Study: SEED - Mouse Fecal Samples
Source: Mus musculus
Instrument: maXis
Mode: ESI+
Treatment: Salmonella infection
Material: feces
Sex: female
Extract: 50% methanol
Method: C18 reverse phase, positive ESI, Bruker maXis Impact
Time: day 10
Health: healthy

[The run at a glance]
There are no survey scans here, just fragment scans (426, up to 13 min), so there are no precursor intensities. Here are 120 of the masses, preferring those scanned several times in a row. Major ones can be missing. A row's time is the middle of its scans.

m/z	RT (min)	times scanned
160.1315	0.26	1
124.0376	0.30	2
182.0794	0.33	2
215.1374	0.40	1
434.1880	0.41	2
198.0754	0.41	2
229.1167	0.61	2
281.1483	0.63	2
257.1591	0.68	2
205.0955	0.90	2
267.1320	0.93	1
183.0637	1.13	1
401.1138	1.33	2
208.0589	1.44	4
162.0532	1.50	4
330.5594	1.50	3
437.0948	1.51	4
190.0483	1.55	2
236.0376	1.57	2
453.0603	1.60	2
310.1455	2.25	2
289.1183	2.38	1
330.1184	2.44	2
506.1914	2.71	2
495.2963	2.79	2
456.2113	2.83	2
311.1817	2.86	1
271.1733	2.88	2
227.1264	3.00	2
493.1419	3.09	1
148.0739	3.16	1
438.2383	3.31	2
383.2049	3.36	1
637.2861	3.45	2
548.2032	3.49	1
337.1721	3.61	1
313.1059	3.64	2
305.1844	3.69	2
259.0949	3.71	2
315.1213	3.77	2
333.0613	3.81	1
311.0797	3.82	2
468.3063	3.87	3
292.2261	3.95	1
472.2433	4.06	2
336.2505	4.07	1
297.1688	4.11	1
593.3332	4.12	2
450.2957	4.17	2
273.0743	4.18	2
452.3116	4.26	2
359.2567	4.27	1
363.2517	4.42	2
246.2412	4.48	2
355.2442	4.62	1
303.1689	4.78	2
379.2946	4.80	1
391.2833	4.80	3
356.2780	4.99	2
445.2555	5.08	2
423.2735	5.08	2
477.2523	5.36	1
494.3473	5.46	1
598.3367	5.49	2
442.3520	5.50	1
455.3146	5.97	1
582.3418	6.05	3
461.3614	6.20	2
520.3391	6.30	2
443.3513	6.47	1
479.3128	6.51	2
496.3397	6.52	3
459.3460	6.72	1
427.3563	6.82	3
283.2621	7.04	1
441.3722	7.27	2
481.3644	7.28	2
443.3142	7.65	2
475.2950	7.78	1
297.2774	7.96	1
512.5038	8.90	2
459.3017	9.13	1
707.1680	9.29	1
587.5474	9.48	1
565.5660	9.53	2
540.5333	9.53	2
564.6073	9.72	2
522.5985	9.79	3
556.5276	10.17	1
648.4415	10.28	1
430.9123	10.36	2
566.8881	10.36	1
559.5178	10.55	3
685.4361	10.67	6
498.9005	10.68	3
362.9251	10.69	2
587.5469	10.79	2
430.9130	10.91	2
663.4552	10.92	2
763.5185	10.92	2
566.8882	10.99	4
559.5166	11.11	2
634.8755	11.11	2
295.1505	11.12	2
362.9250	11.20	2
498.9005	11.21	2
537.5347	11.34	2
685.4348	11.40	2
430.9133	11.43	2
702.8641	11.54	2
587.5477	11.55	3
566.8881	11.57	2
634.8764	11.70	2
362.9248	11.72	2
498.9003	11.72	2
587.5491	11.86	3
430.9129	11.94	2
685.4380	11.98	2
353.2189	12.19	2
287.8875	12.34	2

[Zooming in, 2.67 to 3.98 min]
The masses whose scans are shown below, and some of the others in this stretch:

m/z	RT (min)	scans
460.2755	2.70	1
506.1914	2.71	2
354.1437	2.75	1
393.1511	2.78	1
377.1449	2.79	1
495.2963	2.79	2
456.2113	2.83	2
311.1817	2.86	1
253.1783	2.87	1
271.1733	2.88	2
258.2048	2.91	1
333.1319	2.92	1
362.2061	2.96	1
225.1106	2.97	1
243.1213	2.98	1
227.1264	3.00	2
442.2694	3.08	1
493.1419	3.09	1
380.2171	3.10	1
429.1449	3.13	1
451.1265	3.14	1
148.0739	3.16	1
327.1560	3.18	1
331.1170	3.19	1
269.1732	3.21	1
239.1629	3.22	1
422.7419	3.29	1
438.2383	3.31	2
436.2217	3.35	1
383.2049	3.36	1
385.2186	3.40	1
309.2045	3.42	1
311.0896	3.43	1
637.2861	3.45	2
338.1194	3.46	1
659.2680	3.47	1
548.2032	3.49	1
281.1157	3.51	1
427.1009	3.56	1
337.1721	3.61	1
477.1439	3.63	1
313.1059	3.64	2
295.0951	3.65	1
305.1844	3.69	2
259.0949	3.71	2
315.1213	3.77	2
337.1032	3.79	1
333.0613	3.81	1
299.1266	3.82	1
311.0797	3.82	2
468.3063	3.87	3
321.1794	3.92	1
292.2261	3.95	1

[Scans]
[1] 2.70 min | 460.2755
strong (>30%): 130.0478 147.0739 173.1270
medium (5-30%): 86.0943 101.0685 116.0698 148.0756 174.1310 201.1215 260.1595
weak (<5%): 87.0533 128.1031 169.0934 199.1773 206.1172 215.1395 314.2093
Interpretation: C20H38N5O7+; most likely C20H37N5O7 as [M+H]+. No structure assigned.
Peaks:
  m/z 86.0943 C5H12N+
  m/z 87.0533 C3H7N2O+
  m/z 116.0698 C5H10NO2+
  m/z 130.0478 C5H8NO3+
  m/z 147.0739 C5H11N2O3+
  m/z 173.1270 C8H17N2O2+
  m/z 199.1773 C11H23N2O+
  m/z 201.1215 C9H17N2O3+
  m/z 206.1172 C12H16NO2+
  m/z 215.1395 C15H19O+
  m/z 260.1595 C11H22N3O4+

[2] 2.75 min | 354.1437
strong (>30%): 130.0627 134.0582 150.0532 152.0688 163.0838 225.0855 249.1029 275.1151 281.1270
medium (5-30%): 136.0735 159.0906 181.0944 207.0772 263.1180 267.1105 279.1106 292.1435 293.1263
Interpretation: C19H20N3O4+; most likely C19H19N3O4 as [M+H]+. No structure assigned.
Candidates for C19H19N3O4 [M+H]+, with the chance of each:
  Cc1ncc(CO)c(C2NC(C(=O)O)Cc3c2[nH]c2ccccc32)c1O: 0.46
  Cc1ncc(CO)c(C=NC(Cc2c[nH]c3ccccc23)C(=O)O)c1O: 0.09
  O=C(O)C1=CC(=CC=NC(Cc2c[nH]c3ccccc23)C(=O)O)CCN1: 0.03
  other: 0.42
Peaks:
  m/z 130.0627 C9H8N+
  m/z 134.0582 C8H8NO+
  m/z 136.0735 C8H10NO+
  m/z 150.0532 C8H8NO2+
  m/z 152.0688 C8H10NO2+
  m/z 159.0906 C10H11N2+
  m/z 163.0838 C9H11N2O+
  m/z 181.0944 C9H13N2O2+
  m/z 207.0772 C15H11O+
  m/z 225.0855 C10H13N2O4+
  m/z 267.1105 C16H15N2O2+ loss of C3H5NO2
  m/z 275.1151 C18H15N2O+ loss of CH5NO3
  m/z 279.1106 C17H15N2O2+ loss of C2H5NO2
  m/z 281.1270 C17H17N2O2+ loss of C2H3NO2
  m/z 292.1435 C18H18N3O+ loss of CH2O3
  m/z 293.1263 C18H17N2O2+ loss of CH3NO2

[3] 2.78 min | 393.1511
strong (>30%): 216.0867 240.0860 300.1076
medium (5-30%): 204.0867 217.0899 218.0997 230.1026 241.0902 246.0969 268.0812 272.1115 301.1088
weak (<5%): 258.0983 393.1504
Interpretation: [M+H]+ of C16H20N6O6; best candidate, uncertain: COC(=O)NC(C(=O)OC)C(O)Cc1c(C)nc2n(C)c3nc[nH]c3c(=O)n12. Class: Carboxylic acids and derivatives.
Candidates for C16H20N6O6 [M+H]+, with the chance of each:
  COC(=O)NC(C(=O)OC)C(O)Cc1c(C)nc2n(C)c3nc[nH]c3c(=O)n12: 0.66
  COC(=O)NC(CC(O)c1c(C)nc2n(C)c3nc[nH]c3c(=O)n12)C(=O)OC (in silico): 0.03
  other: 0.31
Peaks:
  m/z 204.0867 C9H10N5O+
  m/z 216.0867 C10H10N5O+
  m/z 258.0983 C12H12N5O2+
  m/z 300.1076 C14H14N5O3+ loss of C2H7NO3
  m/z 393.1504 precursor

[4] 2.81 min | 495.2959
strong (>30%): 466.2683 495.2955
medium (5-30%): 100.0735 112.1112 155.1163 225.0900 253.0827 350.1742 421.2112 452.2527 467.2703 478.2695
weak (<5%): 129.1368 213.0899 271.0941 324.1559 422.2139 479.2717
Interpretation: C28H39N4O4+; most likely C28H38N4O4 as [M+H]+. No structure assigned.
Candidates for C28H38N4O4 [M+H]+, with the chance of each:
  O=C1CC2NCCCNCCCCN(CCCN1)C(=O)CCc1ccc(O)c(c1)Oc1ccc2cc1 (in silico): 0.08
  O=C1CC2NCCCNCCCCN(CCCN1)C(=O)C(Cc1ccc(O)cc1)c1cc2ccc1O (in silico): 0.03
  other: 0.89
Peaks:
  m/z 100.0735 C5H10NO+
  m/z 112.1112 C7H14N+
  m/z 129.1368 C7H17N2+
  m/z 155.1163 C8H15N2O+
  m/z 213.0899 C14H13O2+
  m/z 225.0900 C15H13O2+
  m/z 253.0827 C16H13O3+
  m/z 324.1559 C20H22NO3+
  m/z 421.2112 C25H29N2O4+ loss of C3H10N2
  m/z 452.2527 C26H34N3O4+ loss of C2H5N
  m/z 466.2683 C27H36N3O4+ loss of CH3N
  m/z 478.2695 C28H36N3O4+ loss of NH3
  m/z 495.2955 precursor

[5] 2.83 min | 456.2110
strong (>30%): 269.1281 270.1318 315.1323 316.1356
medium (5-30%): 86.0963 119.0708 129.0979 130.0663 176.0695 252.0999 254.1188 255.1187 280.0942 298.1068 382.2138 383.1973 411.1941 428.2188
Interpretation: Tentatively Renieramide, CC(C)CC1NC(=O)C(N)Cc2ccc(O)c(c2)Oc2ccc(cc2)CC(C(=O)O)NC1=O or a related isomer (C24H29N3O6, [M+H]+). Class: Carboxylic acids and derivatives.
Candidates for C24H29N3O6 [M+H]+, with the chance of each:
  Renieramide, CC(C)CC1NC(=O)C(N)Cc2ccc(O)c(c2)Oc2ccc(cc2)CC(C(=O)O)NC1=O: 0.35
  CCC(C)C1NC(=O)C(N)Cc2ccc(O)c(c2)Oc2ccc(cc2)CC(C(=O)O)NC1=O (in silico): 0.07
  other: 0.58
Peaks:
  m/z 86.0963 C5H12N+
  m/z 176.0695 C10H10NO2+
  m/z 252.0999 C16H14NO2+
  m/z 255.1187 C13H19O5+
  m/z 280.0942 C17H14NO3+
  m/z 298.1068 C17H16NO4+

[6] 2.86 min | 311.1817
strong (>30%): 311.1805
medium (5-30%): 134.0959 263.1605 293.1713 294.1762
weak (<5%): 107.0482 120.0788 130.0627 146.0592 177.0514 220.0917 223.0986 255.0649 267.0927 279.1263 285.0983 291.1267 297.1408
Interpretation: Losses from the precursor: H2O to 293.1713. Formula: undetermined. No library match.

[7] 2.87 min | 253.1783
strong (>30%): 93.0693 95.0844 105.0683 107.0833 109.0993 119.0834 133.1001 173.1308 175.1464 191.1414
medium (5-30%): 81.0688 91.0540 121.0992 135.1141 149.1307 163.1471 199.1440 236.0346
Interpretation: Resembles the [M+H]+ spectrum of 2-(7-hydroxy-6-methyloctyl)-2H-furan-5-one (CC(O)C(C)CCCCCC1C=CC(=O)O1, m/z 227.1642); the precursor differs by +C2H2. Ion C15H25O3+, neutral C15H24O3. The formula is firmer than the structure.
Peaks:
  m/z 81.0688 C6H9+
  m/z 91.0540 C7H7+
  m/z 93.0693 C7H9+
  m/z 95.0844 C7H11+
  m/z 105.0683 C8H9+
  m/z 107.0833 C8H11+
  m/z 109.0993 C8H13+
  m/z 119.0834 C9H11+
  m/z 121.0992 C9H13+
  m/z 133.1001 C10H13+
  m/z 135.1141 C10H15+
  m/z 149.1307 C11H17+
  m/z 163.1471 C12H19+ loss of C3H6O3
  m/z 173.1308 C13H17+
  m/z 175.1464 C13H19+ loss of C2H6O3
  m/z 191.1414 C13H19O+ loss of C2H6O2
  m/z 199.1440 C15H19+ loss of 3 H2O

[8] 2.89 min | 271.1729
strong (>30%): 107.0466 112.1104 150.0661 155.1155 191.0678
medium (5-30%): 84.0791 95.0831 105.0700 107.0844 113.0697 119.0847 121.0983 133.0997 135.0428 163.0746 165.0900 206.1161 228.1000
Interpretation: By mass alone: 112.1104 C7H14N+, 84.0791 C5H10N+. Formula: undetermined. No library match.

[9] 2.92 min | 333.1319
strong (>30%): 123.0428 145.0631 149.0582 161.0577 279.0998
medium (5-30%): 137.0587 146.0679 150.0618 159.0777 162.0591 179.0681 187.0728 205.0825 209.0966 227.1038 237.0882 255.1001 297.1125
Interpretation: Ion formula C18H21O6+; adduct and structure open.
Peaks:
  m/z 123.0428 C7H7O2+
  m/z 137.0587 C8H9O2+
  m/z 145.0631 C10H9O+
  m/z 149.0582 C9H9O2+
  m/z 159.0777 C11H11O+
  m/z 161.0577 C10H9O2+
  m/z 179.0681 C10H11O3+
  m/z 187.0728 C12H11O2+
  m/z 205.0825 C12H13O3+
  m/z 227.1038 C15H15O2+
  m/z 237.0882 C16H13O2+
  m/z 255.1001 C16H15O3+ loss of C2H6O3
  m/z 279.0998 C18H15O3+ loss of 3 H2O

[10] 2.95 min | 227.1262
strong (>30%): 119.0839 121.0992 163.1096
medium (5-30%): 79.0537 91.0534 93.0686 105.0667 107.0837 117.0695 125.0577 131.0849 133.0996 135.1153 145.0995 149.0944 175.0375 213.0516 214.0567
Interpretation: C12H19O4+; most likely C12H18O4 as [M+H]+. No structure assigned.
Candidates for C12H18O4 [M+H]+, with the chance of each:
  12-hydroxyjasmonic acid, O=C(O)CC1CCC(=O)C1CC=CCCO: 0.16
  5-[4-(5-oxooxolan-2-yl)butyl]oxolan-2-one, O=C1CCC(CCCCC2CCC(=O)O2)O1: 0.10
  3-(2-oxo-1-oxaspiro[4.5]decan-4-yl)propanoic acid, O=C(O)CCC1CC(=O)OC12CCCCC2: 0.03
  other: 0.71
Peaks:
  m/z 79.0537 C6H7+
  m/z 91.0534 C7H7+
  m/z 93.0686 C7H9+
  m/z 107.0837 C8H11+
  m/z 117.0695 C9H9+
  m/z 119.0839 C9H11+
  m/z 121.0992 C9H13+
  m/z 125.0577 C7H9O2+
  m/z 131.0849 C10H11+
  m/z 133.0996 C10H13+ loss of C2H6O4
  m/z 135.1153 C10H15+ loss of C2H4O4
  m/z 145.0995 C11H13+
  m/z 149.0944 C10H13O+ loss of C2H6O3
  m/z 163.1096 C11H15O+ loss of CH2O2 + H2O

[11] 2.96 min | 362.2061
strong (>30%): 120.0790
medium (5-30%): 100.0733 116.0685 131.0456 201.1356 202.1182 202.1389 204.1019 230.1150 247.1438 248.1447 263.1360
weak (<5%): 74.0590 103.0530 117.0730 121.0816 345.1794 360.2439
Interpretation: Tentatively Val-Phe-Pro, CC(C)C(N)C(=O)NC(Cc1ccccc1)C(=O)N1CCCC1C(=O)O or a related isomer (C19H27N3O4, [M+H]+). Class: Carboxylic acids and derivatives.
Candidates for C19H27N3O4 [M+H]+, with the chance of each:
  Val-Phe-Pro, CC(C)C(N)C(=O)NC(Cc1ccccc1)C(=O)N1CCCC1C(=O)O: 0.07
  Phe-Val-Pro, CC(C)C(NC(=O)C(N)Cc1ccccc1)C(=O)N1CCCC1C(=O)O: 0.05
  other: 0.88
Peaks:
  m/z 74.0590 C3H8NO+
  m/z 100.0733 C5H10NO+
  m/z 103.0530 C8H7+
  m/z 116.0685 C5H10NO2+
  m/z 120.0790 C8H10N+
  m/z 201.1356 C13H17N2+
  m/z 230.1150 C14H16NO2+
  m/z 247.1438 C14H19N2O2+
  m/z 263.1360 C14H19N2O3+ loss of C5H9NO
  m/z 345.1794 C19H25N2O4+ loss of NH3

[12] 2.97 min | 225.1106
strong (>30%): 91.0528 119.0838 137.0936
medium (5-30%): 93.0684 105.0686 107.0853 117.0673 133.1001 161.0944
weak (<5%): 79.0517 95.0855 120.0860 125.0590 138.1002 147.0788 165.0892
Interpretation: Ion formula C12H17O4+; adduct and structure open.
Peaks:
  m/z 79.0517 C6H7+
  m/z 91.0528 C7H7+
  m/z 93.0684 C7H9+
  m/z 95.0855 C7H11+
  m/z 105.0686 C8H9+
  m/z 107.0853 C8H11+
  m/z 117.0673 C9H9+
  m/z 119.0838 C9H11+
  m/z 125.0590 C7H9O2+
  m/z 133.1001 C10H13+ loss of C2H4O4
  m/z 137.0936 C9H13O+ loss of C3H4O3
  m/z 147.0788 C10H11O+ loss of C2H6O3
  m/z 161.0944 C11H13O+ loss of CH2O2 + H2O
  m/z 165.0892 C10H13O2+ loss of C2H4O2

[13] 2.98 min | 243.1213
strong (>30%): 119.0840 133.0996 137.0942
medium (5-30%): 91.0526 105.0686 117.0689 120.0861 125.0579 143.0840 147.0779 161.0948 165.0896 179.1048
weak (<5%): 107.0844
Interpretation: C12H19O5+; most likely C12H18O5 as [M+H]+. No structure assigned.
Peaks:
  m/z 91.0526 C7H7+
  m/z 105.0686 C8H9+
  m/z 107.0844 C8H11+
  m/z 117.0689 C9H9+
  m/z 119.0840 C9H11+
  m/z 125.0579 C7H9O2+
  m/z 133.0996 C10H13+
  m/z 137.0942 C9H13O+
  m/z 143.0840 C11H11+
  m/z 147.0779 C10H11O+
  m/z 161.0948 C11H13O+
  m/z 165.0896 C10H13O2+ loss of C2H6O3
  m/z 179.1048 C11H15O2+ loss of CH2O2 + H2O

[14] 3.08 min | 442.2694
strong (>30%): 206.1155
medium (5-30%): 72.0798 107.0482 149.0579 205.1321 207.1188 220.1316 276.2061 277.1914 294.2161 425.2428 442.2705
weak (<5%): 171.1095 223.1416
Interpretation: C25H36N3O4+; most likely C25H35N3O4 as [M+H]+. No structure assigned. Class: Phenols.
Candidates for C25H35N3O4 [M+H]+, with the chance of each:
  NCCCCN(CCCNC(=O)CCc1ccc(O)cc1)C(=O)CCc1ccc(O)cc1 (in silico): 0.11
  O=C(CCc1ccc(O)cc1)NCCCCNCCCNC(=O)CCc1ccc(O)cc1 (in silico): 0.05
  other: 0.84
Peaks:
  m/z 72.0798 C4H10N+
  m/z 107.0482 C7H7O+
  m/z 149.0579 C9H9O2+
  m/z 171.1095 C8H15N2O2+
  m/z 205.1321 C12H17N2O+
  m/z 206.1155 C12H16NO2+
  m/z 220.1316 C13H18NO2+
  m/z 223.1416 C12H19N2O2+
  m/z 276.2061 C16H26N3O+
  m/z 277.1914 C21H25+
  m/z 425.2428 C25H33N2O4+ loss of NH3

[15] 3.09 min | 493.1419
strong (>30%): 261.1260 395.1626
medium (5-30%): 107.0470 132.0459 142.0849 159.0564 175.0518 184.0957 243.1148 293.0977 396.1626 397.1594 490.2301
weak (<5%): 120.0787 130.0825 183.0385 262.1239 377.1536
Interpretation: C19H30N2O9PS+; most likely C19H29N2O9PS as [M+H]+. No structure assigned. Class: Carboxylic acids and derivatives.
Candidates for C19H29N2O9PS [M+H]+, with the chance of each:
  CC(C)(COP(=O)(O)O)C(O)C(=O)NCCC(=O)NCCSC(=O)Cc1ccc(O)cc1 (in silico): 0.19
  other: 0.81
Peaks:
  m/z 107.0470 C7H7O+
  m/z 120.0787 C8H10N+
  m/z 132.0459 C5H10NOS+
  m/z 142.0849 C7H12NO2+
  m/z 184.0957 C9H14NO3+
  m/z 395.1626 C19H27N2O5S+ loss of H3PO4

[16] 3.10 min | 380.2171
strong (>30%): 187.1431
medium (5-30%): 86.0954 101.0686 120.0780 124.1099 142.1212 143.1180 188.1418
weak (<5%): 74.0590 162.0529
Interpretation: Tentatively Thr-Ile-Phe, CCC(C)C(NC(=O)C(N)C(C)O)C(=O)NC(Cc1ccccc1)C(=O)O or a related isomer (C19H29N3O5, [M+H]+). Class: Polypeptides.
Candidates for C19H29N3O5 [M+H]+, with the chance of each:
  Thr-Ile-Phe, CCC(C)C(NC(=O)C(N)C(C)O)C(=O)NC(Cc1ccccc1)C(=O)O: 0.44
  Thr-Leu-Phe, CC(C)CC(NC(=O)C(N)C(C)O)C(=O)NC(Cc1ccccc1)C(=O)O: 0.07
  other: 0.49
Peaks:
  m/z 74.0590 C3H8NO+
  m/z 86.0954 C5H12N+
  m/z 101.0686 C4H9N2O+
  m/z 120.0780 C8H10N+
  m/z 124.1099 C8H14N+
  m/z 142.1212 C8H16NO+
  m/z 143.1180 C7H15N2O+
  m/z 162.0529 C9H8NO2+
  m/z 187.1431 C9H19N2O2+
  m/z 188.1418 C13H18N+

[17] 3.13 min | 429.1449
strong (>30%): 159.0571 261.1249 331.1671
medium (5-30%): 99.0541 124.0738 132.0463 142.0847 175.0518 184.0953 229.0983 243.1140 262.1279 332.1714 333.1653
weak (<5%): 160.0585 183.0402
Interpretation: C15H30N2O8PS+; most likely C15H29N2O8PS as [M+H]+. No structure assigned. Class: Carboxylic acids and derivatives.
Candidates for C15H29N2O8PS [M+H]+, with the chance of each:
  butanoyl-4'-phosphopantetheine, CCCC(=O)SCCNC(=O)CCNC(=O)C(O)C(C)(C)COP(=O)(O)O: 0.47
  other: 0.53
Peaks:
  m/z 99.0541 C4H7N2O+
  m/z 124.0738 C7H10NO+
  m/z 132.0463 C5H10NOS+
  m/z 142.0847 C7H12NO2+
  m/z 159.0571 C6H11N2OS+
  m/z 184.0953 C9H14NO3+
  m/z 331.1671 C15H27N2O4S+ loss of H3PO4

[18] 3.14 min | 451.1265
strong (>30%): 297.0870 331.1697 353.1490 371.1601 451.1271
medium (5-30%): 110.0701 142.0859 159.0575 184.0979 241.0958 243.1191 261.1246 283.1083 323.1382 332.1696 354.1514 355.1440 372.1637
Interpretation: Comes out with scan 17, and the two masses fit one molecule, C15H29N2O8PS, as [M+H]+ there and [M+Na]+ here. The ion is then C15H29N2NaO8PS+.
Candidates for C15H29N2O8PS [M+Na]+, with the chance of each:
  butanoyl-4'-phosphopantetheine, CCCC(=O)SCCNC(=O)CCNC(=O)C(O)C(C)(C)COP(=O)(O)O: 0.41
  CC(C)C(=O)SCCNC(=O)CCNC(=O)C(O)C(C)(C)COP(=O)(O)O (in silico): 0.04
  other: 0.55
Peaks:
  m/z 142.0859 C7H12NO2+
  m/z 159.0575 C6H11N2OS+
  m/z 353.1490 C15H26N2NaO4S+ loss of H3PO4
  m/z 371.1601 C15H28N2NaO5S+ loss of HPO3
  m/z 451.1271 precursor

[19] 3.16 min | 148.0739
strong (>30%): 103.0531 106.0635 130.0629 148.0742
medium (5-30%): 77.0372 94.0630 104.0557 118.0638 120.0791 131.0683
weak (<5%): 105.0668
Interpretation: [M+H]+ of C9H9NO, probably O=C1CCc2ccccc2N1. Class: Quinolines and derivatives.
Candidates for C9H9NO [M+H]+, with the chance of each:
  O=C1CCc2ccccc2N1: 0.82
  other: 0.18
Peaks:
  m/z 77.0372 C6H5+ phenyl
  m/z 94.0630 C6H8N+ loss of C3H2O
  m/z 103.0531 C8H7+ loss of CH3NO
  m/z 106.0635 C7H8N+ loss of C2H2O
  m/z 118.0638 C8H8N+ loss of CH2O
  m/z 120.0791 C8H10N+ loss of CO
  m/z 130.0629 C9H8N+ loss of H2O
  m/z 148.0742 precursor

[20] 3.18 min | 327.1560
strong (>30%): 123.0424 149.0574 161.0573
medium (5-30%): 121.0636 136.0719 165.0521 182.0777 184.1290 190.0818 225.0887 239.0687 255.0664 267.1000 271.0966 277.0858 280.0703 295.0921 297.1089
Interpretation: C20H23O4+; most likely C20H22O4 as [M+H]+. No structure assigned.
Candidates for C20H22O4 [M+H]+, with the chance of each:
  kazinol U, CC(C)=CCc1c(C2CCc3ccc(O)cc3O2)ccc(O)c1O: 0.18
  Preglabridin, CC(C)=CCc1c(O)ccc2c1OCC(c1ccc(O)cc1O)C2: 0.05
  CC(C)=CCc1c(O)ccc(C2COc3cc(O)ccc3C2)c1O: 0.04
  other: 0.73
Peaks:
  m/z 121.0636 C8H9O+
  m/z 123.0424 C7H7O2+
  m/z 149.0574 C9H9O2+
  m/z 161.0573 C10H9O2+
  m/z 165.0521 C9H9O3+
  m/z 225.0887 C15H13O2+
  m/z 239.0687 C15H11O3+ loss of C5H12O
  m/z 267.1000 C17H15O3+ loss of C3H8O
  m/z 297.1089 C18H17O4+ loss of C2H6

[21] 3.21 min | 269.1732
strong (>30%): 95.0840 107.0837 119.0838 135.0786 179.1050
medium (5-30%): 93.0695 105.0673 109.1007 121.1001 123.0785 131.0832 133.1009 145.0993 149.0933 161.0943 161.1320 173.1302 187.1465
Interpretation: Level 3: related to the [M+H]+ ion of artemisinin, CC1CCC2C(C)C(=O)OC3OC4(C)CCC1C32OO4, with +H2 -O (-13.9793 Da). Ion C15H25O4+, neutral C15H24O4. The formula is firmer than the structure.
Peaks:
  m/z 93.0695 C7H9+
  m/z 95.0840 C7H11+
  m/z 105.0673 C8H9+
  m/z 107.0837 C8H11+
  m/z 109.1007 C8H13+
  m/z 119.0838 C9H11+
  m/z 121.1001 C9H13+
  m/z 123.0785 C8H11O+
  m/z 131.0832 C10H11+
  m/z 133.1009 C10H13+
  m/z 135.0786 C9H11O+
  m/z 145.0993 C11H13+
  m/z 149.0933 C10H13O+
  m/z 173.1302 C13H17+
  m/z 179.1050 C11H15O2+ loss of C4H10O2
  m/z 187.1465 C14H19+

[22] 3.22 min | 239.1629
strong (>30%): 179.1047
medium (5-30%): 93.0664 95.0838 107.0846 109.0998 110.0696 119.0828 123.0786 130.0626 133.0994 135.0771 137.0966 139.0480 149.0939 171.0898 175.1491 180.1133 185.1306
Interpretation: Ion formula probably C14H23O3+.
Candidates for C14H22O3 [M+H]+, with the chance of each:
  CCCOC1(C)CC2OCC3=CCCCC32O1: 0.13
  other: 0.87
Peaks:
  m/z 95.0838 C7H11+
  m/z 107.0846 C8H11+
  m/z 109.0998 C8H13+
  m/z 119.0828 C9H11+
  m/z 123.0786 C8H11O+
  m/z 133.0994 C10H13+
  m/z 149.0939 C10H13O+ loss of C4H10O2
  m/z 179.1047 C11H15O2+ loss of C3H8O
  m/z 185.1306 C14H17+ loss of 3 H2O

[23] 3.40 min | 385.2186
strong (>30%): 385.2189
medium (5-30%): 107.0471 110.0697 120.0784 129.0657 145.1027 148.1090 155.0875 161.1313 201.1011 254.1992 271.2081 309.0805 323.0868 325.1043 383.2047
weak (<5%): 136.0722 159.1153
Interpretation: By mass alone: 161.1313 C12H17+, 159.1153 C12H15+. Formula: undetermined. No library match.

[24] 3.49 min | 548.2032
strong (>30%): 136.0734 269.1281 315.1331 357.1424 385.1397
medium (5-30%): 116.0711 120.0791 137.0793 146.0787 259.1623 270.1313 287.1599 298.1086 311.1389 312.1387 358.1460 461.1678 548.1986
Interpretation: C29H30N3O8+; most likely C29H29N3O8 as [M+H]+. No structure assigned. Class: Carboxylic acids and derivatives.
Candidates for C29H29N3O8 [M+H]+, with the chance of each:
  CC(=O)NC1Cc2cccc(c2)Oc2cc(ccc2O)CC(C(=O)O)NC(=O)C(Cc2ccc(O)cc2)NC1=O: 0.36
  CC(=O)NC1Cc2ccc(cc2)Oc2cc(ccc2O)CC(C(=O)O)N=C(O)C(Cc2ccc(O)cc2)N=C1O: 0.20
  other: 0.44
Peaks:
  m/z 120.0791 C8H10N+
  m/z 136.0734 C8H10NO+
  m/z 146.0787 C6H12NO3+
  m/z 385.1397 C25H21O4+
  m/z 461.1678 C26H25N2O6+ loss of C3H5NO2
  m/z 548.1986 precursor

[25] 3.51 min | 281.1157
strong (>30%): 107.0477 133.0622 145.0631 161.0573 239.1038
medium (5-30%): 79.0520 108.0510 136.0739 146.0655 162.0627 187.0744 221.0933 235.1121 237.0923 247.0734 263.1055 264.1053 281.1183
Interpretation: Ion formula C18H17O3+; adduct and structure open.
Peaks:
  m/z 79.0520 C6H7+
  m/z 107.0477 C7H7O+
  m/z 133.0622 C9H9O+
  m/z 145.0631 C10H9O+
  m/z 161.0573 C10H9O2+
  m/z 187.0744 C12H11O2+ loss of C6H6O
  m/z 221.0933 C16H13O+ loss of C2H4O2
  m/z 239.1038 C16H15O2+ loss of C2H2O
  m/z 247.0734 C17H11O2+
  m/z 263.1055 C18H15O2+ loss of H2O

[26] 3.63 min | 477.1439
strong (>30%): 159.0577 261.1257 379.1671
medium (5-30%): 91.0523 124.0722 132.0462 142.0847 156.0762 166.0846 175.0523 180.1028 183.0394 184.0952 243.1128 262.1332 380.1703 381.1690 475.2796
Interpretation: C19H30N2O8PS+; most likely C19H29N2O8PS as [M+H]+. No structure assigned. Class: Carboxylic acids and derivatives.
Candidates for C19H29N2O8PS [M+H]+, with the chance of each:
  CC(C)(COP(=O)(O)O)C(O)C(=O)NCCC(=O)NCCSC(=O)Cc1ccccc1 (in silico): 0.22
  other: 0.78
Peaks:
  m/z 91.0523 C7H7+
  m/z 132.0462 C5H10NOS+
  m/z 142.0847 C7H12NO2+
  m/z 156.0762 C4H15NO3P+
  m/z 159.0577 C6H11N2OS+
  m/z 166.0846 C9H12NO2+
  m/z 180.1028 C7H18NO2S+
  m/z 184.0952 C9H14NO3+
  m/z 379.1671 C19H27N2O4S+ loss of H3PO4

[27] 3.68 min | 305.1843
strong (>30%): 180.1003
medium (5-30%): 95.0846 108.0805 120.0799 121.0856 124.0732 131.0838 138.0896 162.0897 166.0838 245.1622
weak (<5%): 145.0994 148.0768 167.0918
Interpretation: Ion formula C17H25N2O3+; adduct and structure open.
Peaks:
  m/z 95.0846 C7H11+
  m/z 108.0805 C7H10N+
  m/z 120.0799 C8H10N+
  m/z 121.0856 C5H13O3+
  m/z 124.0732 C7H10NO+
  m/z 131.0838 C10H11+
  m/z 138.0896 C8H12NO+
  m/z 145.0994 C11H13+
  m/z 162.0897 C10H12NO+
  m/z 166.0838 C9H12NO2+
  m/z 180.1003 C10H14NO2+
  m/z 245.1622 C15H21N2O+ loss of C2H4O2

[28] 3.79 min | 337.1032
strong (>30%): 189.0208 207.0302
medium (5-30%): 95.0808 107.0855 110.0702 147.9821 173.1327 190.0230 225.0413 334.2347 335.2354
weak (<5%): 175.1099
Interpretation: Ion formula C18H18NaO5+; adduct and structure open. Another ion of the same compound would help confirm this. Much of the strong signal is not assigned to this ion.

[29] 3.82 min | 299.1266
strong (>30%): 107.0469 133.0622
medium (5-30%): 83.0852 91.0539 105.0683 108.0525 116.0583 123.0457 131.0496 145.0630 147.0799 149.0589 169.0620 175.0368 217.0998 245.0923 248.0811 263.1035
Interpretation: Formula C18H18O4, ion [M+H]+. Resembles Enterolactone (O=C1OCC(Cc2cccc(O)c2)C1Cc1cccc(O)c1) but not peak for peak; possibly an isomer. Compound class: Lignans, neolignans and related compounds / Furanoid lignans.
Peaks:
  m/z 105.0683 C8H9+
  m/z 107.0469 C7H7O+
  m/z 133.0622 C9H9O+
  m/z 145.0630 C10H9O+
  m/z 147.0799 C10H11O+
  m/z 149.0589 C9H9O2+
  m/z 217.0998 C17H13+
  m/z 245.0923 C18H13O+ loss of 3 H2O
  m/z 263.1035 C18H15O2+ loss of 2 H2O

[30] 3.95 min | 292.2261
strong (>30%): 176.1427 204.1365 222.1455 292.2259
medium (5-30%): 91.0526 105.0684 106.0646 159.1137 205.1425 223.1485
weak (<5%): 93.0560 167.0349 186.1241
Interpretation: Ion formula C18H30NO2+; adduct and structure open.
Peaks:
  m/z 91.0526 C7H7+
  m/z 105.0684 C8H9+
  m/z 106.0646 C7H8N+
  m/z 159.1137 C12H15+
  m/z 176.1427 C12H18N+
  m/z 204.1365 C13H18NO+ loss of C5H12O
  m/z 222.1455 C13H20NO2+ loss of C5H10
  m/z 292.2259 precursor

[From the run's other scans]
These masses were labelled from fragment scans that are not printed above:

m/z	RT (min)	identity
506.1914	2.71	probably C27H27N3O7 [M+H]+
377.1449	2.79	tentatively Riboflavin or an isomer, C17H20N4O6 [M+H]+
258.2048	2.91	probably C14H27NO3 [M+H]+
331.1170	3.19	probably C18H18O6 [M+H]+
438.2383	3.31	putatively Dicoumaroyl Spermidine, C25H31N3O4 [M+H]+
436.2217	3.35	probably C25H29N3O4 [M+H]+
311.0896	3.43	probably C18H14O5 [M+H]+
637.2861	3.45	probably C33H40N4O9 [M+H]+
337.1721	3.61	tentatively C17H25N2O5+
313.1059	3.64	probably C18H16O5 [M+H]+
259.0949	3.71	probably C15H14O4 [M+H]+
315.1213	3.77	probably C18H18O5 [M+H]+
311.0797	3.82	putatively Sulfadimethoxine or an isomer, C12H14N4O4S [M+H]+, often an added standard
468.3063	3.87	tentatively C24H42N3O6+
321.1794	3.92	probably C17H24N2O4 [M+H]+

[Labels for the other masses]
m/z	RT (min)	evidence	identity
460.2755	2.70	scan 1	probably C20H37N5O7 [M+H]+
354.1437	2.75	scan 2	probably C19H19N3O4 [M+H]+
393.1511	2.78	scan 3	tentatively COC(=O)NC(C(=O)OC)C(O)Cc1c(C)nc2n(C)c3nc[nH]c3c(=O)n12, C16H20N6O6 [M+H]+
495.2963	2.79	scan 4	probably C28H38N4O4 [M+H]+
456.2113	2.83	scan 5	tentatively Renieramide or an isomer, C24H29N3O6 [M+H]+
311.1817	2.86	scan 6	unknown
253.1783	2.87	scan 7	probably C15H24O3 [M+H]+
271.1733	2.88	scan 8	unknown
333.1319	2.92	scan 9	C18H21O6+
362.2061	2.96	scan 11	tentatively Val-Phe-Pro or an isomer, C19H27N3O4 [M+H]+
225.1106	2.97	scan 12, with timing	probably [M+H-H2O]+ of the molecule that gives 243.1213 (C12H18O5)
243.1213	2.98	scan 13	probably C12H18O5 [M+H]+
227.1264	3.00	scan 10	probably C12H18O4 [M+H]+
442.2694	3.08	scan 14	probably C25H35N3O4 [M+H]+
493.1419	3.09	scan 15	probably C19H29N2O9PS [M+H]+
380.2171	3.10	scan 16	tentatively Thr-Ile-Phe or an isomer, C19H29N3O5 [M+H]+
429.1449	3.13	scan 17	probably C15H29N2O8PS [M+H]+
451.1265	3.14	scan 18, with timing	probably [M+Na]+ of the molecule that gives 429.1449 (C15H29N2O8PS)
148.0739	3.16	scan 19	likely O=C1CCc2ccccc2N1, C9H9NO [M+H]+
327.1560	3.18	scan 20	probably C20H22O4 [M+H]+
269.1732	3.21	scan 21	probably C15H24O4 [M+H]+
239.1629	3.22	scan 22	tentatively C14H23O3+
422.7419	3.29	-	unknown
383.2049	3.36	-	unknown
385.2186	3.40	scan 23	unknown
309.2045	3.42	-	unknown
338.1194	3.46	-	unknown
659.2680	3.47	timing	probably [M+Na]+ of the molecule that gives 637.2861 (C33H40N4O9)
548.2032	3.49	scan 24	probably C29H29N3O8 [M+H]+
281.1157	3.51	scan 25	C18H17O3+
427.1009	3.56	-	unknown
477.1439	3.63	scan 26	probably C19H29N2O8PS [M+H]+
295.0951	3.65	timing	probably [M+H-H2O]+ of the molecule that gives 313.1059 (C18H16O5)
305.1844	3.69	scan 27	C17H25N2O3+
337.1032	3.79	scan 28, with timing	probably [M+Na]+ of the molecule that gives 315.1213 (C18H18O5)
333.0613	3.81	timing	probably [M+Na]+ of the molecule that gives 311.0797 (putatively Sulfadimethoxine or an isomer), often an added standard
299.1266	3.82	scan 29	tentatively Enterolactone or an isomer, C18H18O4 [M+H]+
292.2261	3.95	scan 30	C18H30NO2+

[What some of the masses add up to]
- At 2.98 min, 2 masses probably come from one molecule, C12H18O5: 243.1213 [M+H]+ and 225.1106 [M+H-H2O]+.
- At 3.13 min, 2 masses probably come from one molecule, C15H29N2O8PS: 429.1449 [M+H]+ and 451.1265 [M+Na]+.
- At 3.45 min, 2 masses probably come from one molecule, C33H40N4O9: 637.2861 [M+H]+ and 659.2680 [M+Na]+.
- At 3.64 min, 2 masses probably come from one molecule, C18H16O5: 313.1059 [M+H]+ and 295.0951 [M+H-H2O]+.
- At 3.77 min, 2 masses probably come from one molecule, C18H18O5: 315.1213 [M+H]+ and 337.1032 [M+Na]+.
- At 3.82 min, 2 masses probably come from one molecule, putatively Sulfadimethoxine or an isomer (C12H14N4O4S), often an added standard: 311.0797 [M+H]+ and 333.0613 [M+Na]+.